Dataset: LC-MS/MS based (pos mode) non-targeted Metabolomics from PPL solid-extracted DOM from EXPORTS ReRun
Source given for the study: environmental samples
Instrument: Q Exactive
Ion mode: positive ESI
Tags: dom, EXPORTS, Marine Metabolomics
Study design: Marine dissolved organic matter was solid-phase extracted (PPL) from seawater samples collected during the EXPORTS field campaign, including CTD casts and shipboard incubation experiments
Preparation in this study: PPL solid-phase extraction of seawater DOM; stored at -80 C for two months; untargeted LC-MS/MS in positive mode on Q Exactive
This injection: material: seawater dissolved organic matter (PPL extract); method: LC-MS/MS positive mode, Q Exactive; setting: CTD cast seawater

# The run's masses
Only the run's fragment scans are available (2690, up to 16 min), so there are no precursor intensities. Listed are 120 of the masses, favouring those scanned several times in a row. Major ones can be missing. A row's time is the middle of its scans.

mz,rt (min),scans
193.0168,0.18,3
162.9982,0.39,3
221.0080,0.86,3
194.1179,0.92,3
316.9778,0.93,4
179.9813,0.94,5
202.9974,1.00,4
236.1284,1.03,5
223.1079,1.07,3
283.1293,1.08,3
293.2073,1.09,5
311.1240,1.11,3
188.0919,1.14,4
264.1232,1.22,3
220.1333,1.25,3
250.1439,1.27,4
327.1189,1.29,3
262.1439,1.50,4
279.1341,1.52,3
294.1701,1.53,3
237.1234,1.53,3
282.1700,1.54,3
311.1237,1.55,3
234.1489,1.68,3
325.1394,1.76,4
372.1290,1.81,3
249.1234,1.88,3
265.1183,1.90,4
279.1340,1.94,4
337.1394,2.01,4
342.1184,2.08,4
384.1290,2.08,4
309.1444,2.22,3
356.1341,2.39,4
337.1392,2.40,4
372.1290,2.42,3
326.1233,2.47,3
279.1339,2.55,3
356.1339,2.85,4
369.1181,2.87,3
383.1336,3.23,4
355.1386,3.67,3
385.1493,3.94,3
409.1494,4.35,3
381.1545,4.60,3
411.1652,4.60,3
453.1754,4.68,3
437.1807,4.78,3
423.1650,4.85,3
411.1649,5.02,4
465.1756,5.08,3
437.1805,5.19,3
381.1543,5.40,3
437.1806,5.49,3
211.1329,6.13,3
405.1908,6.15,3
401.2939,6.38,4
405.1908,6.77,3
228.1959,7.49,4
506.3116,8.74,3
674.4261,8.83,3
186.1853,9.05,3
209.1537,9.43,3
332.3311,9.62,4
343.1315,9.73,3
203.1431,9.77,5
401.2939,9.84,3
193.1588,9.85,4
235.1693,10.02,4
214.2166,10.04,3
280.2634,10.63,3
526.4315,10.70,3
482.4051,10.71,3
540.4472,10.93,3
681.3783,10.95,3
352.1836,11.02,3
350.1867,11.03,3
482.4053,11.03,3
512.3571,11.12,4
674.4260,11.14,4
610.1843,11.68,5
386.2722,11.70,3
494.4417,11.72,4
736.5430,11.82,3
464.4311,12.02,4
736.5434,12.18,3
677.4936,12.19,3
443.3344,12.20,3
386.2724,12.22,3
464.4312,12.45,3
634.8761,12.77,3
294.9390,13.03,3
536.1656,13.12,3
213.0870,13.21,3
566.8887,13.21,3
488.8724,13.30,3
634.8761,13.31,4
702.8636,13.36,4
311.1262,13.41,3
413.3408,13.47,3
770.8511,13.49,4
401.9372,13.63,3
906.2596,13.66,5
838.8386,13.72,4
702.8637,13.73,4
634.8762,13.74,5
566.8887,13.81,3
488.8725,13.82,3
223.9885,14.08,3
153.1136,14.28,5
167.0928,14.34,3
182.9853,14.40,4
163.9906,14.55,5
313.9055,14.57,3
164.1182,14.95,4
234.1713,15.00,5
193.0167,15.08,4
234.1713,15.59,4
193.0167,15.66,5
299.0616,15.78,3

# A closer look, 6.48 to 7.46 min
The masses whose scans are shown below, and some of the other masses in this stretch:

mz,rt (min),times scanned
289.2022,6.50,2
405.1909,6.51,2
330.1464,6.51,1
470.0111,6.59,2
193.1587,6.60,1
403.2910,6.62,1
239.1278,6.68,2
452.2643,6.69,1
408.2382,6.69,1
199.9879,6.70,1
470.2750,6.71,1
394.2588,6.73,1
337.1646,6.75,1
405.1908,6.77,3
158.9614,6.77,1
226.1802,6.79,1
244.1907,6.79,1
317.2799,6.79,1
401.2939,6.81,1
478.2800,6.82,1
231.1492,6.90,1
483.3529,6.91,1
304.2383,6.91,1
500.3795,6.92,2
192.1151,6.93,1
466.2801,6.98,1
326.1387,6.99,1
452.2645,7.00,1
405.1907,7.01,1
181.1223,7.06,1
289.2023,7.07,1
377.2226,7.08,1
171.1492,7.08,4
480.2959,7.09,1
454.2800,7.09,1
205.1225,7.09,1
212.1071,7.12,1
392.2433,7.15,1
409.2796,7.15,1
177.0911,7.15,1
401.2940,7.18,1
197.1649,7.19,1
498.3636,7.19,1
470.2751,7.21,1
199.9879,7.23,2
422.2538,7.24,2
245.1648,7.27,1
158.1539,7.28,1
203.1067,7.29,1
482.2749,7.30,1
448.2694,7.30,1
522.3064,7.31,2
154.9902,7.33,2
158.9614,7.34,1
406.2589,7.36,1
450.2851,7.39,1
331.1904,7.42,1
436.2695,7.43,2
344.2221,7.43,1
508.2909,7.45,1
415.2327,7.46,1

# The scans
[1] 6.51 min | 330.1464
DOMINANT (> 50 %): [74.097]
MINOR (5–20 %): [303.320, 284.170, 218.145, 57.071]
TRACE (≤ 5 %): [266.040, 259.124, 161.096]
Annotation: By mass alone: 74.097 C4H12N+, 57.071 C4H9+. No formula scored well. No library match.

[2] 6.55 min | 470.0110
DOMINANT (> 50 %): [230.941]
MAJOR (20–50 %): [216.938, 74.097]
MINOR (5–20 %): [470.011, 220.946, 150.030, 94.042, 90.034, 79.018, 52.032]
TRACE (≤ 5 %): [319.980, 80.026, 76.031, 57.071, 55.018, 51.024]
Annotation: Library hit: Iodonitrotetrazolium; C19H13IN5O2; [M]+; c1cc(I)ccc1-n1nc(-c2ccccc2)n[n+]1-c1ccc([N+](=O)[O-])cc1.

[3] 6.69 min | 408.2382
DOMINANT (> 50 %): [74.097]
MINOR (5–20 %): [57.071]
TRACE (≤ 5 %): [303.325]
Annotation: Tentative composition C22H34NO6+. Confidence 0.83.
Annotated peaks: m/z 57.071 C4H9+ | m/z 74.097 C4H12N+

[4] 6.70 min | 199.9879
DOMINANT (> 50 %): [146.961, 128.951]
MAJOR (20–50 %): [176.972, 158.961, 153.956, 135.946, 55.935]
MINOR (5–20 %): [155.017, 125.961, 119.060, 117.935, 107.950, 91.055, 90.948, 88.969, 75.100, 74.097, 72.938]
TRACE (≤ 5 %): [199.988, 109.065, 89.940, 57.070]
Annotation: Likely inorganic or metal-containing ion. Confidence 0.80.

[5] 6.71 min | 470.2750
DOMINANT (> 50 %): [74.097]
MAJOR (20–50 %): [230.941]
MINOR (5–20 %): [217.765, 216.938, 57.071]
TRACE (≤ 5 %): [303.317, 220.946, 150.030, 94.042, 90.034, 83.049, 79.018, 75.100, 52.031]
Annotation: By mass alone: 74.097 C4H12N+. Candidate ion formulas, none certain: C24H40NO8+, score 0.33. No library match.

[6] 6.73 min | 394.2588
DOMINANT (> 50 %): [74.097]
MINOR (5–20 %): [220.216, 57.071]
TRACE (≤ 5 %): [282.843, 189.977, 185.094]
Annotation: Tentative composition C22H36NO5+. Confidence 0.87.
Annotated peaks: m/z 57.071 C4H9+ | m/z 74.097 C4H12N+

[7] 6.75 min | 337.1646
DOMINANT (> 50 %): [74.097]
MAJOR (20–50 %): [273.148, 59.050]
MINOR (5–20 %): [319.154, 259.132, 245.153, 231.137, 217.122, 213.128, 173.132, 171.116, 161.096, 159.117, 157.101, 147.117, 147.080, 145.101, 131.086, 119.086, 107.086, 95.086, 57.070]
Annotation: C18H25O6+; most likely C18H24O6 as [M+H]+. No structure assigned. Confidence 0.93.
Annotated peaks: m/z 57.070 C4H9+ | m/z 59.050 C3H7O+ | m/z 95.086 C7H11+ | m/z 107.086 C8H11+ | m/z 119.086 C9H11+ | m/z 131.086 C10H11+ | m/z 145.101 C11H13+ loss of C7H12O6 | m/z 147.080 C10H11O+ loss of C8H14O5 | m/z 147.117 C11H15+ loss of C7H10O6 | m/z 157.101 C12H13+ loss of C6H12O6 | m/z 159.117 C12H15+ loss of C6H10O6 | m/z 161.096 C11H13O+ loss of C7H12O5 | m/z 213.128 C15H17O+ loss of C3H8O5

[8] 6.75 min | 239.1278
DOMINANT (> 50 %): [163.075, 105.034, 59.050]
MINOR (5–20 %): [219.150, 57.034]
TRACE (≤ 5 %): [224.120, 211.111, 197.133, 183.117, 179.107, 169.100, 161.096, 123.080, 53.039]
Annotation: C13H19O4+; most likely C13H18O4 as [M+H]+. No structure assigned. Confidence 0.95.
Annotated peaks: m/z 57.034 C3H5O+ loss of C10H14O3 | m/z 59.050 C3H7O+ loss of C10H12O3 | m/z 105.034 C7H5O+ loss of C6H14O3 | m/z 163.075 C10H11O2+ loss of C3H8O2
Candidates for C13H18O4 [M+H]+, with the chance of each: 2-[2-(2-methoxyethoxy)ethoxy]-1-phenylethanone, COCCOCCOCC(=O)c1ccccc1, p=0.14 | 1-(2-hydroxypropoxy)propan-2-yl benzoate, CC(O)COCC(C)OC(=O)c1ccccc1, p=0.09 | something else, p=0.77

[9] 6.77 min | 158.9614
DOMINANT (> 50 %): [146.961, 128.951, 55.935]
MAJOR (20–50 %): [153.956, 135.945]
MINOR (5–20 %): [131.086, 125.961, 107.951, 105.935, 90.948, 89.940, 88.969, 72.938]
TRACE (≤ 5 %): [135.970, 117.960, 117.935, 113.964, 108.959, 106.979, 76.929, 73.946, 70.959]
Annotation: Likely salt cluster ion. Confidence 0.80.

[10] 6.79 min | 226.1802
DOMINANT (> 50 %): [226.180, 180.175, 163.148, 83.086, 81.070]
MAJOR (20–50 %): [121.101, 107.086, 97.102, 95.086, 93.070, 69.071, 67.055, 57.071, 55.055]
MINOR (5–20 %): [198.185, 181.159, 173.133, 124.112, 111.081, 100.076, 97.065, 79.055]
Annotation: Composition C13H24NO2+; not identified further. Confidence 1.00.
Annotated peaks: m/z 55.055 C4H7+ loss of C9H17NO2 | m/z 57.071 C4H9+ loss of C9H15NO2 | m/z 67.055 C5H7+ loss of C8H17NO2 | m/z 69.071 C5H9+ loss of C8H15NO2 | m/z 79.055 C6H7+ loss of C7H17NO2 | m/z 81.070 C6H9+ loss of C7H15NO2 | m/z 83.086 C6H11+ loss of C7H13NO2 | m/z 93.070 C7H9+ loss of C6H15NO2 | m/z 95.086 C7H11+ loss of C6H13NO2 | m/z 97.065 C6H9O+ loss of C7H15NO | m/z 97.102 C7H13+ loss of C6H11NO2 | m/z 100.076 C5H10NO+ loss of C8H14O | m/z 107.086 C8H11+ loss of C5H13NO2 | m/z 111.081 C7H11O+ loss of C6H13NO | m/z 121.101 C9H13+ loss of C4H11NO2 | m/z 124.112 C8H14N+ loss of C5H10O2 | m/z 163.148 C12H19+ loss of CH5NO2 | m/z 173.133 C13H17+ loss of 2 H2O + NH3 | m/z 180.175 C12H22N+ loss of CH2O2 | m/z 181.159 C12H21O+ loss of CH3NO | m/z 198.185 C12H24NO+ loss of CO | m/z 226.180 C13H24NO2+ (precursor)
Candidates, with the chance of each: 13-amino-13-oxotridecanoic acid, NC(=O)CCCCCCCCCCCC(=O)O as [M+H-H2O]+ (in silico), p=0.09 | azacyclotetradecane-2,14-dione, O=C1CCCCCCCCCCCC(=O)N1 as [M+H]+, p=0.03 | 12-(methylamino)-12-oxododecanoic acid, CNC(=O)CCCCCCCCCCC(=O)O as [M+H-H2O]+, p=0.03 | something else, p=0.85

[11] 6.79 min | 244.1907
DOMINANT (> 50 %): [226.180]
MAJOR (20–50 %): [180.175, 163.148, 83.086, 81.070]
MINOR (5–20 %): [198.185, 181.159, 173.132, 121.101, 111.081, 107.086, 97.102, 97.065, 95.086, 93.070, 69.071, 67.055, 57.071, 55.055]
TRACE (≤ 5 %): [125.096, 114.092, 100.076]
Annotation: C13H26NO3+; most likely C13H25NO3 as [M+H]+. No structure assigned. Confidence 0.98.
Annotated peaks: m/z 55.055 C4H7+ loss of C9H19NO3 | m/z 57.071 C4H9+ loss of C9H17NO3 | m/z 67.055 C5H7+ loss of C8H19NO3 | m/z 69.071 C5H9+ loss of C8H17NO3 | m/z 81.070 C6H9+ loss of C7H17NO3 | m/z 83.086 C6H11+ loss of C7H15NO3 | m/z 93.070 C7H9+ | m/z 95.086 C7H11+ loss of C6H15NO3 | m/z 97.065 C6H9O+ loss of C7H17NO2 | m/z 97.102 C7H13+ loss of C6H13NO3 | m/z 100.076 C5H10NO+ loss of C8H16O2 | m/z 107.086 C8H11+ | m/z 111.081 C7H11O+ loss of C6H15NO2 | m/z 114.092 C6H12NO+ loss of C7H14O2 | m/z 121.101 C9H13+ | m/z 125.096 C8H13O+ loss of C5H13NO2 | m/z 163.148 C12H19+ | m/z 173.132 C13H17+ | m/z 180.175 C12H22N+ loss of CH2O2 + H2O | m/z 181.159 C12H21O+ loss of CH5NO2 | m/z 198.185 C12H24NO+ loss of CH2O2 | m/z 226.180 C13H24NO2+ loss of H2O
Candidates for C13H25NO3 [M+H]+, with the chance of each: 13-amino-13-oxotridecanoic acid, NC(=O)CCCCCCCCCCCC(=O)O (in silico), p=0.21 | something else, p=0.79

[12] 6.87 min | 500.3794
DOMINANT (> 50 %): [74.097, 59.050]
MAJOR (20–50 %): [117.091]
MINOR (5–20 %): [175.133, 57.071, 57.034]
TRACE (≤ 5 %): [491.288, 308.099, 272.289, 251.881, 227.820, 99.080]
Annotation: Composition C24H54NO9+; not identified further. Confidence 0.97.
Annotated peaks: m/z 57.034 C3H5O+ | m/z 57.071 C4H9+ | m/z 59.050 C3H7O+ | m/z 117.091 C6H13O2+ | m/z 175.133 C9H19O3+

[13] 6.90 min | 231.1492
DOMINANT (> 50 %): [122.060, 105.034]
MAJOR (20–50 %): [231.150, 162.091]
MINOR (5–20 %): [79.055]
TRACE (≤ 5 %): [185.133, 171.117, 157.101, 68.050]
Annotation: C14H19N2O+; most likely C14H18N2O as [M+H]+. No structure assigned. Confidence 0.96.
Annotated peaks: m/z 79.055 C6H7+ loss of C8H12N2O | m/z 105.034 C7H5O+ loss of C7H14N2 | m/z 122.060 C7H8NO+ loss of C7H11N | m/z 162.091 C10H12NO+ loss of C4H7N | m/z 231.150 C14H19N2O+ (precursor)

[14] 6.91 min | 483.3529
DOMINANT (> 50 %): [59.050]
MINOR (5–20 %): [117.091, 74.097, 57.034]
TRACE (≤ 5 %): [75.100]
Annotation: Likely PPG (8), CC(O)COC(C)COC(C)COC(C)COC(C)COC(C)COC(C)COC(C)CO or a close isomer (C24H50O9, [M+H]+). Confidence 0.78.
Annotated peaks: m/z 57.034 C3H5O+ | m/z 59.050 C3H7O+ | m/z 117.091 C6H13O2+
Candidates for C24H50O9 [M+H]+, with the chance of each: PPG (8), CC(O)COC(C)COC(C)COC(C)COC(C)COC(C)COC(C)COC(C)CO, p=0.43 | CC(O)COC(C)COC(C)COC(C)COCC(C)OCC(C)OCC(C)OCC(C)O, p=0.06 | something else, p=0.51

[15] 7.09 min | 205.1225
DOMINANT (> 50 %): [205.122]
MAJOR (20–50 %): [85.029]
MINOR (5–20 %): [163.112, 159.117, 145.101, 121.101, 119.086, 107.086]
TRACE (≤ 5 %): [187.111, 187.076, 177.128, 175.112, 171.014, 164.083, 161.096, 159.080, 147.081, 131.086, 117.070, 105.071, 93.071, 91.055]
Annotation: Composition C13H17O2+; not identified further. Confidence 1.00.
Annotated peaks: m/z 85.029 C4H5O2+ loss of C9H12 | m/z 91.055 C7H7+ loss of C6H10O2 | m/z 93.071 C7H9+ loss of C6H8O2 | m/z 105.071 C8H9+ loss of C5H8O2 | m/z 107.086 C8H11+ loss of C5H6O2 | m/z 117.070 C9H9+ loss of C4H8O2 | m/z 119.086 C9H11+ loss of C4H6O2 | m/z 121.101 C9H13+ loss of C4H4O2 | m/z 131.086 C10H11+ loss of C3H6O2 | m/z 145.101 C11H13+ loss of C2H4O2 | m/z 147.081 C10H11O+ loss of C3H6O | m/z 159.080 C11H11O+ loss of C2H6O | m/z 159.117 C12H15+ loss of CH2O2 | m/z 161.096 C11H13O+ loss of C2H4O | m/z 163.112 C11H15O+ loss of C2H2O | m/z 175.112 C12H15O+ loss of CH2O | m/z 177.128 C12H17O+ loss of CO | m/z 205.122 C13H17O2+ (precursor)

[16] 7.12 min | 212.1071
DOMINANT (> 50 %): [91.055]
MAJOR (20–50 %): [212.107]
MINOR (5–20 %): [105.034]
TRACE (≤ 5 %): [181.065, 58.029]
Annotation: Composition C14H14NO+; not identified further. Confidence 1.00. Likely class: Benzene and substituted derivatives.
Annotated peaks: m/z 91.055 C7H7+ loss of C7H7NO | m/z 105.034 C7H5O+ loss of C7H9N | m/z 212.107 C14H14NO+ (precursor)

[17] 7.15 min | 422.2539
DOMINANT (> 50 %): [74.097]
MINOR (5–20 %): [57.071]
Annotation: Tentative composition C23H36NO6+. This scan alone may not settle the call. Confidence 0.72.
Annotated peaks: m/z 57.071 C4H9+ | m/z 74.097 C4H12N+

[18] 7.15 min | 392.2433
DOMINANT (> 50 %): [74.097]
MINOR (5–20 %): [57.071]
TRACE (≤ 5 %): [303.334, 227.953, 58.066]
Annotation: Composition C22H34NO5+; not identified further. Confidence 0.93.
Annotated peaks: m/z 57.071 C4H9+ | m/z 74.097 C4H12N+

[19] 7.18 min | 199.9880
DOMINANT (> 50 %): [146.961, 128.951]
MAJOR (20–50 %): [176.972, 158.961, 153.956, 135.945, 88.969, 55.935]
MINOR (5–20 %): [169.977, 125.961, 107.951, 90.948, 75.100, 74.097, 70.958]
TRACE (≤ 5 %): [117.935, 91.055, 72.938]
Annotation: Likely inorganic or metal-containing ion. Confidence 0.80.

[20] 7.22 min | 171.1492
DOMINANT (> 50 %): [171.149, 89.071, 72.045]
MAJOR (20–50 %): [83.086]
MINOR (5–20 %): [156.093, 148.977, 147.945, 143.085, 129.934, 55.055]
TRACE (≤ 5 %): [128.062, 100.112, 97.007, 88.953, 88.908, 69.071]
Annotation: [M+H]+ of C9H18N2O; best candidate, uncertain: 3-Cyclohexyl-1,1-dimethylurea, CN(C)C(=O)NC1CCCCC1. Confidence 0.55.
Annotated peaks: m/z 55.055 C4H7+ loss of C5H12N2O | m/z 72.045 C3H6NO+ loss of C6H13N | m/z 83.086 C6H11+ loss of C3H8N2O | m/z 89.071 C3H9N2O+ loss of C6H10 | m/z 171.149 C9H19N2O+ (precursor)
Candidates for C9H18N2O [M+H]+, with the chance of each: 3-Cyclohexyl-1,1-dimethylurea, CN(C)C(=O)NC1CCCCC1, p=0.55 | something else, p=0.45

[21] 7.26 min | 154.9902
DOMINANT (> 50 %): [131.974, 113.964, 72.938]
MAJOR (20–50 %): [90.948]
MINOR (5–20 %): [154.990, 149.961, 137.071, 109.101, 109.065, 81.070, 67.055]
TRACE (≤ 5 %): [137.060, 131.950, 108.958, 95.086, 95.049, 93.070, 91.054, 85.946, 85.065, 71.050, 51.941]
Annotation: Likely inorganic or metal-containing ion. Confidence 0.80.

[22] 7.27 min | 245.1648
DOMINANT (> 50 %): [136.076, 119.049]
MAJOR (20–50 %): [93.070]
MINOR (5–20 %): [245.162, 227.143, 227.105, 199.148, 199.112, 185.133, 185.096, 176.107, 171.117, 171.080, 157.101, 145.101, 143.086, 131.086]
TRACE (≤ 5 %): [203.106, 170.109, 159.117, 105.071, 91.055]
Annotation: Composition C15H21N2O+; not identified further. Confidence 0.91.
Annotated peaks: m/z 93.070 C7H9+ loss of C8H12N2O | m/z 119.049 C8H7O+ loss of C7H14N2 | m/z 131.086 C10H11+ loss of C5H10N2O | m/z 136.076 C8H10NO+ loss of C7H11N | m/z 143.086 C11H11+ loss of C4H10N2O | m/z 145.101 C11H13+ loss of C4H8N2O | m/z 157.101 C12H13+ loss of C3H8N2O | m/z 171.080 C12H11O+ loss of C3H10N2 | m/z 171.117 C13H15+ loss of C2H6N2O | m/z 176.107 C11H14NO+ loss of C4H7N | m/z 185.133 C14H17+ loss of CH4N2O | m/z 199.112 C14H15O+ loss of CH6N2

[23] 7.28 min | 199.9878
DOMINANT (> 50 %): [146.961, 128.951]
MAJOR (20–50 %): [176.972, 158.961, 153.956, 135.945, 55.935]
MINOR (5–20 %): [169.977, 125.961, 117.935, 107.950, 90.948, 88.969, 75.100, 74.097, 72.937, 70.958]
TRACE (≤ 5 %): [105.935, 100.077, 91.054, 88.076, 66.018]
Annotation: Likely inorganic or metal-containing ion. Confidence 0.80.

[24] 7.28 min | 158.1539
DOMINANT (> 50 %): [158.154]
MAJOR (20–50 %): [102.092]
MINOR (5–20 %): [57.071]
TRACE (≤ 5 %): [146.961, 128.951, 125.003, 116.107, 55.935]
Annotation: C9H20NO+; most likely C9H19NO as [M+H]+. No structure assigned. Confidence 0.96.
Annotated peaks: m/z 57.071 C4H9+ loss of C5H11NO | m/z 102.092 C5H12NO+ loss of C4H8 | m/z 158.154 C9H20NO+ (precursor)

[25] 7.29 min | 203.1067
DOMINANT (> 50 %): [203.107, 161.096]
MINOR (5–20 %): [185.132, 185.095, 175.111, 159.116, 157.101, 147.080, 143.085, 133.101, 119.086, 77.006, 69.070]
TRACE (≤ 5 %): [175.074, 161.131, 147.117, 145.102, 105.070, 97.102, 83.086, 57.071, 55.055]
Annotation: Composition C13H15O2+; not identified further. Confidence 1.00.
Annotated peaks: m/z 55.055 C4H7+ loss of C9H8O2 | m/z 57.071 C4H9+ loss of C9H6O2 | m/z 69.070 C5H9+ loss of C8H6O2 | m/z 83.086 C6H11+ loss of C7H4O2 | m/z 105.070 C8H9+ loss of C5H6O2 | m/z 119.086 C9H11+ loss of C4H4O2 | m/z 133.101 C10H13+ loss of C3H2O2 | m/z 143.085 C11H11+ loss of C2H4O2 | m/z 145.102 C11H13+ loss of C2H2O2 | m/z 147.080 C10H11O+ loss of C3H4O | m/z 157.101 C12H13+ loss of CH2O2 | m/z 159.116 C12H15+ loss of CO2 | m/z 161.096 C11H13O+ loss of C2H2O | m/z 175.111 C12H15O+ loss of CO | m/z 203.107 C13H15O2+ (precursor)

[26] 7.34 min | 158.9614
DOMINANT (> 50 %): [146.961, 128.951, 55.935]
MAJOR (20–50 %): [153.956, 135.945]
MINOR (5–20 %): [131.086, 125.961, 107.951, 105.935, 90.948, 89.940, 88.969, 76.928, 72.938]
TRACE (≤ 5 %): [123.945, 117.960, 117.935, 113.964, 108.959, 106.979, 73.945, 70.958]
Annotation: Likely salt cluster ion. Confidence 0.80.

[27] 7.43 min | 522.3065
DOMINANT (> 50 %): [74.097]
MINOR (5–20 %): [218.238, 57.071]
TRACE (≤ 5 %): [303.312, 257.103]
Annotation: Tentative composition C28H44NO8+. Confidence 0.53.
Annotated peaks: m/z 57.071 C4H9+ | m/z 74.097 C4H12N+

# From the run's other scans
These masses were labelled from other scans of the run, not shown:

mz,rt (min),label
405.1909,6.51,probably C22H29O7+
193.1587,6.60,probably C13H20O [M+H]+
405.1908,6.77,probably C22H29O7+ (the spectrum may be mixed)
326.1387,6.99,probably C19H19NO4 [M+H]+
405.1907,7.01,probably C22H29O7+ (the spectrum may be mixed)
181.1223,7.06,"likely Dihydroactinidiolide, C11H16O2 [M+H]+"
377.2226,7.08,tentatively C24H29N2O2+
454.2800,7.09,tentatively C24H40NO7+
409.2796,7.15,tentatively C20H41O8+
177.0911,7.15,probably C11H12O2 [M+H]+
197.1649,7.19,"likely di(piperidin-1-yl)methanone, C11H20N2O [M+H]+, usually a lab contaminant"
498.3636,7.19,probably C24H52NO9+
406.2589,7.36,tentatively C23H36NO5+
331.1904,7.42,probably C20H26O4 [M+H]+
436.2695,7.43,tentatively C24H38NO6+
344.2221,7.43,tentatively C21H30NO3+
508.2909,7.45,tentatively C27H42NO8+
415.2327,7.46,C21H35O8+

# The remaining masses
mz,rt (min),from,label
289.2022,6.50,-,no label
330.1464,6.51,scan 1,no label
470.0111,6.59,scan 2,"putatively Iodonitrotetrazolium, C19H13IN5O2 [M]+"
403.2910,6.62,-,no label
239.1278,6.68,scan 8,probably C13H18O4 [M+H]+
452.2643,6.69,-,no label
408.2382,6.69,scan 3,tentatively C22H34NO6+
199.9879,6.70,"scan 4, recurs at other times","probably an inorganic or metal-containing ion (perhaps background, or a peak's tail)"
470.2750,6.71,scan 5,no label
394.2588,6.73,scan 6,tentatively C22H36NO5+
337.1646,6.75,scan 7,probably C18H24O6 [M+H]+
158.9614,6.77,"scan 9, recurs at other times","probably a salt cluster ion (perhaps background, or a peak's tail)"
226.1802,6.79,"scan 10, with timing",probably [M+H-H2O]+ of the molecule that gives 244.1907 (C13H25NO3)
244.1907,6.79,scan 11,probably C13H25NO3 [M+H]+
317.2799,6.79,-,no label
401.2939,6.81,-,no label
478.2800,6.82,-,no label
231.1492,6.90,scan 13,probably C14H18N2O [M+H]+
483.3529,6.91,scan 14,"likely PPG (8) or an isomer, C24H50O9 [M+H]+, usually a lab contaminant"
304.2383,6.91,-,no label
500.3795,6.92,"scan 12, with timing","probably [M+NH4]+ of the molecule that gives 483.3529 (likely PPG (8) or an isomer), usually a lab contaminant"
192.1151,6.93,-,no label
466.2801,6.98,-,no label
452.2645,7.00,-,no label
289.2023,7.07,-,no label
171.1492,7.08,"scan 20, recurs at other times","tentatively 3-Cyclohexyl-1,1-dimethylurea, C9H18N2O [M+H]+ (perhaps background, or a peak's tail)"
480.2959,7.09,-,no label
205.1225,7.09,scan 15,C13H17O2+
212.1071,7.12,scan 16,C14H14NO+
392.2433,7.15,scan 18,C22H34NO5+
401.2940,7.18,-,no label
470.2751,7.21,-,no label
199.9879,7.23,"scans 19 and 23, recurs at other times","probably an inorganic or metal-containing ion (perhaps background, or a peak's tail)"
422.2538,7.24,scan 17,tentatively C23H36NO6+
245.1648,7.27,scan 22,C15H21N2O+
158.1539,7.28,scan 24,probably C9H19NO [M+H]+
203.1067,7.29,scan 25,C13H15O2+
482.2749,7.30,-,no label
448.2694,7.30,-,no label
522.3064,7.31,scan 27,tentatively C28H44NO8+
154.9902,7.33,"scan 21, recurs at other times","probably an inorganic or metal-containing ion (perhaps background, or a peak's tail)"
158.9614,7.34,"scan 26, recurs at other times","probably a salt cluster ion (perhaps background, or a peak's tail)"
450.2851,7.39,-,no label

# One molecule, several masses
- At 6.79 min, 2 masses probably come from one molecule, C13H25NO3: 244.1907 [M+H]+ and 226.1802 [M+H-H2O]+.
- At 6.91 min, 2 masses probably come from one molecule, likely PPG (8) or an isomer (C24H50O9), usually a lab contaminant: 483.3529 [M+H]+ and 500.3795 [M+NH4]+.